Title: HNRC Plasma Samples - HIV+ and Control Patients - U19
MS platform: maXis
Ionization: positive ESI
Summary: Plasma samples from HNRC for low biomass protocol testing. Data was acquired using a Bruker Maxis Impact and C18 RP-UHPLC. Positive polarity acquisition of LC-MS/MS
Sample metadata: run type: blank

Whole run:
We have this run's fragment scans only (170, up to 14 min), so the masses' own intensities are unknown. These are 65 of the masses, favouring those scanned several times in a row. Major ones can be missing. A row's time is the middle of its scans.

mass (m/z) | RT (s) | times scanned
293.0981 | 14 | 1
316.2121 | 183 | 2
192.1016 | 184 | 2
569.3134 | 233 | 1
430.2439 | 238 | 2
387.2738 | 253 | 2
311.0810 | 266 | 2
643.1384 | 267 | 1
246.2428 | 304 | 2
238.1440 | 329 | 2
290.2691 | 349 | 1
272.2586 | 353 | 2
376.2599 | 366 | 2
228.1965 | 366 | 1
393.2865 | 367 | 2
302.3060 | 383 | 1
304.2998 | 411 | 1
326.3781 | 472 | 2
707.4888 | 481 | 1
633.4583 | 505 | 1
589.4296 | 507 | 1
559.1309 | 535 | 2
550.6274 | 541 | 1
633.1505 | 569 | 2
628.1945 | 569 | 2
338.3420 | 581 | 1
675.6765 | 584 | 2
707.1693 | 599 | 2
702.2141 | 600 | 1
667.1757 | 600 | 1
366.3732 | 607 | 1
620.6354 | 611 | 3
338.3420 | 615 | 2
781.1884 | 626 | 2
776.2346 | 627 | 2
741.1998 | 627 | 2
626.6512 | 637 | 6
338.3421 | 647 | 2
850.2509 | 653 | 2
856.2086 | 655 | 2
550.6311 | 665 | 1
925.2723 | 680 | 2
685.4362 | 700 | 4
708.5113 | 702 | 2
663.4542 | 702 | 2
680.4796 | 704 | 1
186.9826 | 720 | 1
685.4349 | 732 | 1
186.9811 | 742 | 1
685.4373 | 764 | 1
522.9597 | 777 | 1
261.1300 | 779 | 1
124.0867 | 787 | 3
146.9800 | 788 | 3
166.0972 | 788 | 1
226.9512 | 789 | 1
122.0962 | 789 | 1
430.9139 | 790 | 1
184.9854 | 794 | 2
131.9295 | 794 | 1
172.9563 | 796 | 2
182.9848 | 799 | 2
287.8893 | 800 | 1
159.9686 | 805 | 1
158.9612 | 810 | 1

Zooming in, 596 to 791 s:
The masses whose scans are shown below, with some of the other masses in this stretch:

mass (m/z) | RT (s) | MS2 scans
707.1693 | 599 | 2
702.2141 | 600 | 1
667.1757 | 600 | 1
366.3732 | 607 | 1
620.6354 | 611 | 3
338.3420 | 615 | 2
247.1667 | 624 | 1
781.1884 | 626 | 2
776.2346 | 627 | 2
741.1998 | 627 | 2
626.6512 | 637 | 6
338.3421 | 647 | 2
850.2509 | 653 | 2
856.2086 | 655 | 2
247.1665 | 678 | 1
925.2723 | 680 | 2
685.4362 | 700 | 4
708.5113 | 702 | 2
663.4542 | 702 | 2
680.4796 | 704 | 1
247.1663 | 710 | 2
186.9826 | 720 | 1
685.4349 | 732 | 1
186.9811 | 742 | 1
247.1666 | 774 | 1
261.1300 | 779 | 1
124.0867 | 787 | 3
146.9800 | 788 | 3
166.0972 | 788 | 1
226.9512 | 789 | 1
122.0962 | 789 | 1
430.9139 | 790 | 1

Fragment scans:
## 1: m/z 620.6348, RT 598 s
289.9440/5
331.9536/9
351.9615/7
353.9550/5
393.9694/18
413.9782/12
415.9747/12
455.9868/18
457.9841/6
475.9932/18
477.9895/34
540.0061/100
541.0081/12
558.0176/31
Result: Likely inorganic or metal-containing ion. Estimated probability 0.80.

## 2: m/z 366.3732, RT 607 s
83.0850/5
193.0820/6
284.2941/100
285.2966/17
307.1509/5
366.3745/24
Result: [M+H]+ of C24H47NO; a weak lead is N-cyclohexyloctadecanamide, CCCCCCCCCCCCCCCCCC(=O)NC1CCCCC1 or something close to it. Estimated probability 0.65.
Annotated peaks:
m/z 366.3745 C24H48NO+ (precursor)
m/z 284.2941 C18H38NO+ loss of C6H10
m/z 83.0850 C6H11+

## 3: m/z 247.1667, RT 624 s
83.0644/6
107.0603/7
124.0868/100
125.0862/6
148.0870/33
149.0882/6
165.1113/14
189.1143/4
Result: Best ion formula, uncertain: C12H19N6+. Estimated probability 0.74.
Annotated peaks:
m/z 189.1143 C10H13N4+ loss of C2H6N2
m/z 148.0870 C8H10N3+ loss of C4H9N3
m/z 124.0868 C6H10N3+
m/z 107.0603 C6H7N2+

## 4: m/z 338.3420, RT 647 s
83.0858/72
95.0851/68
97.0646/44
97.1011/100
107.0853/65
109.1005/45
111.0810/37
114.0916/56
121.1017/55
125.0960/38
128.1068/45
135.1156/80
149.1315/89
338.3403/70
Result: Ion C22H44NO+, likely [M+H]+ of C22H43NO; structure open. Estimated probability 0.96. Likely class: Fatty Acyls.
Annotated peaks:
m/z 338.3403 C22H44NO+ (precursor)
m/z 149.1315 C11H17+
m/z 128.1068 C7H14NO+
m/z 125.0960 C8H13O+
m/z 121.1017 C9H13+
m/z 114.0916 C6H12NO+
m/z 111.0810 C7H11O+
m/z 109.1005 C8H13+
m/z 107.0853 C8H11+
m/z 97.1011 C7H13+
m/z 97.0646 C6H9O+
m/z 95.0851 C7H11+
m/z 83.0858 C6H11+

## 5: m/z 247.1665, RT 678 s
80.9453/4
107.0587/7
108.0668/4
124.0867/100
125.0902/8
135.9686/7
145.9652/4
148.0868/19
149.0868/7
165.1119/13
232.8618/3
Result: Best ion formula, uncertain: C12H19N6+. The call may need more than this one scan. Estimated probability 0.69.
Annotated peaks:
m/z 148.0868 C8H10N3+ loss of C4H9N3
m/z 124.0867 C6H10N3+

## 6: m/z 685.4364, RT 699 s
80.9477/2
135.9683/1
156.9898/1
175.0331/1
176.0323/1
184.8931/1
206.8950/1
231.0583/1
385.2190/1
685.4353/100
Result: Composition C42H63NaO4P+; not identified further. Another ion of the same compound would help confirm this.

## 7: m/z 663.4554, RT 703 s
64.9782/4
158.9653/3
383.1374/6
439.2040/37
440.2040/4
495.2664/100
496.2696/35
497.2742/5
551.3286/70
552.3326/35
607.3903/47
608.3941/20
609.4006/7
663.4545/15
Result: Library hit: Tris(2,4-di-tert-butylphenyl)phosphate; C42H63O4P; [M+H]+; CC(C)(C)c1ccc(OP(=O)(Oc2ccc(C(C)(C)C)cc2C(C)(C)C)Oc2ccc(C(C)(C)C)cc2C(C)(C)C)c(C(C)(C)C)c1.
Annotated peaks:
m/z 663.4545 C42H64O4P+ (precursor)
m/z 607.3903 C38H56O4P+ loss of C4H8
m/z 552.3326 C34H49O4P+•
m/z 551.3286 C34H48O4P+
m/z 495.2664 C30H40O4P+
m/z 439.2040 C26H32O4P+

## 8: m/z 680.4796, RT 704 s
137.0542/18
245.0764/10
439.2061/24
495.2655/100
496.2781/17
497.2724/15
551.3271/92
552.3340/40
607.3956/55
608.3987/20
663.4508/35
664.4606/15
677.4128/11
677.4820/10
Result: Elutes with scan 7, and the two masses fit one molecule, C42H63O4P, as [M+H]+ there and [M+NH4]+ here. [M+NH4]+ of C42H63O4P, probably Tris(2,4-di-tert-butylphenyl)phosphate, CC(C)(C)c1ccc(OP(=O)(Oc2ccc(C(C)(C)C)cc2C(C)(C)C)Oc2ccc(C(C)(C)C)cc2C(C)(C)C)c(C(C)(C)C)c1. Estimated probability 0.78. Likely class: Organic phosphoric acids and derivatives.
Candidates for C42H63O4P [M+NH4]+, with the chance of each:
Tris(2,4-di-tert-butylphenyl)phosphate, CC(C)(C)c1ccc(OP(=O)(Oc2ccc(C(C)(C)C)cc2C(C)(C)C)Oc2ccc(C(C)(C)C)cc2C(C)(C)C)c(C(C)(C)C)c1 0.78
other 0.22
Annotated peaks:
m/z 664.4606 C42H65O4P+•
m/z 663.4508 C42H64O4P+ loss of NH3
m/z 552.3340 C34H49O4P+•
m/z 551.3271 C34H48O4P+
m/z 495.2655 C30H40O4P+

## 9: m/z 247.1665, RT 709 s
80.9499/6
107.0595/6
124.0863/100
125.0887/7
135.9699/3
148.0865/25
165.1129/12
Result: Best ion formula, uncertain: C12H19N6+. Estimated probability 0.74.
Annotated peaks:
m/z 165.1129 C8H13N4+ loss of C4H6N2
m/z 148.0865 C8H10N3+ loss of C4H9N3
m/z 124.0863 C6H10N3+
m/z 107.0595 C6H7N2+

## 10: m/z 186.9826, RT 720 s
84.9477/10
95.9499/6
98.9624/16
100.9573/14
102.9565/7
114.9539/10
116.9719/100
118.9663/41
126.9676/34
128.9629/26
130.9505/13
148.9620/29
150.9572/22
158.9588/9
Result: Likely inorganic or metal-containing ion. Estimated probability 0.80.

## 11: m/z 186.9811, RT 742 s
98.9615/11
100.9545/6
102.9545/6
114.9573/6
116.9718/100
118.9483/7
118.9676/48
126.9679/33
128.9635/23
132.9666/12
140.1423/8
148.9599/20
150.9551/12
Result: Likely inorganic or metal-containing ion. Estimated probability 0.80.

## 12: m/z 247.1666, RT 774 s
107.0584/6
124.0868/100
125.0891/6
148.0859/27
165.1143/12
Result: Best ion formula, uncertain: C12H19N6+. Estimated probability 0.74.
Annotated peaks:
m/z 165.1143 C8H13N4+ loss of C4H6N2
m/z 148.0859 C8H10N3+ loss of C4H9N3
m/z 124.0868 C6H10N3+

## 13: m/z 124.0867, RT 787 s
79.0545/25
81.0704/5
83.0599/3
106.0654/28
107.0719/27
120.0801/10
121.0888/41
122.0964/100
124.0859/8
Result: Best ion formula, uncertain: C6H10N3+. A better scan would help confirm this. Some main peaks are unassigned, so the spectrum may be mixed.

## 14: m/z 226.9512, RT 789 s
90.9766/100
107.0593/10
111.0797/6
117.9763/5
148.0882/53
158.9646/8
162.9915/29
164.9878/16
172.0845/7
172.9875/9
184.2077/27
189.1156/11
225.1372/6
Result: Likely salt cluster ion. Estimated probability 0.94.

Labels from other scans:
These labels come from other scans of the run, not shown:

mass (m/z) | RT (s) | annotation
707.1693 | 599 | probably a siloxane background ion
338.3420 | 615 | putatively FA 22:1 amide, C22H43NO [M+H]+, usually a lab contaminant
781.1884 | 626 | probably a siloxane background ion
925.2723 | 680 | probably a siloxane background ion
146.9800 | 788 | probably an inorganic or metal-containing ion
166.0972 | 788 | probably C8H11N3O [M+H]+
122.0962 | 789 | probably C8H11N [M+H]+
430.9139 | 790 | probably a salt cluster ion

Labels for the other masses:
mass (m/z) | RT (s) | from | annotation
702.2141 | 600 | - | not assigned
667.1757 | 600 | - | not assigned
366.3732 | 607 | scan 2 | tentatively N-cyclohexyloctadecanamide or an isomer, C24H47NO [M+H]+, usually a lab contaminant
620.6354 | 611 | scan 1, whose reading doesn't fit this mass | not assigned
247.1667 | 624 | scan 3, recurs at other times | tentatively C12H19N6+ (perhaps background, or a peak's tail)
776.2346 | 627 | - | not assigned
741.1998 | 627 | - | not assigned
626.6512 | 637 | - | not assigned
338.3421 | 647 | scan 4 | probably C22H43NO [M+H]+
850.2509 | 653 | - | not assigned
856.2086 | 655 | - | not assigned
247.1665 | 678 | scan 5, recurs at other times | tentatively C12H19N6+ (perhaps background, or a peak's tail)
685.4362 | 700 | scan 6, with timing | probably [M+Na]+ of the molecule that gives 663.4542 (putatively Tris(2,4-di-tert-butylphenyl)phosphate), usually a lab contaminant
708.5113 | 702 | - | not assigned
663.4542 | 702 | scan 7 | putatively Tris(2,4-di-tert-butylphenyl)phosphate, C42H63O4P [M+H]+, usually a lab contaminant
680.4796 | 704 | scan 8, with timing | probably [M+NH4]+ of the molecule that gives 663.4542 (putatively Tris(2,4-di-tert-butylphenyl)phosphate), usually a lab contaminant
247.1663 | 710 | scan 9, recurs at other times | tentatively C12H19N6+ (perhaps background, or a peak's tail)
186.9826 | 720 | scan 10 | probably an inorganic or metal-containing ion
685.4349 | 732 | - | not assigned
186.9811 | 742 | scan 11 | probably an inorganic or metal-containing ion
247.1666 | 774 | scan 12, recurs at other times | tentatively C12H19N6+ (perhaps background, or a peak's tail)
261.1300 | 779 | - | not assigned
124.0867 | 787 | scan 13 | tentatively C6H10N3+ (the spectrum may be mixed)
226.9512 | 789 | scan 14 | probably a salt cluster ion

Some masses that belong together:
- At 702 s, 3 masses probably come from one molecule, putatively Tris(2,4-di-tert-butylphenyl)phosphate (C42H63O4P), usually a lab contaminant: 663.4542 [M+H]+, 685.4362 [M+Na]+ and 680.4796 [M+NH4]+.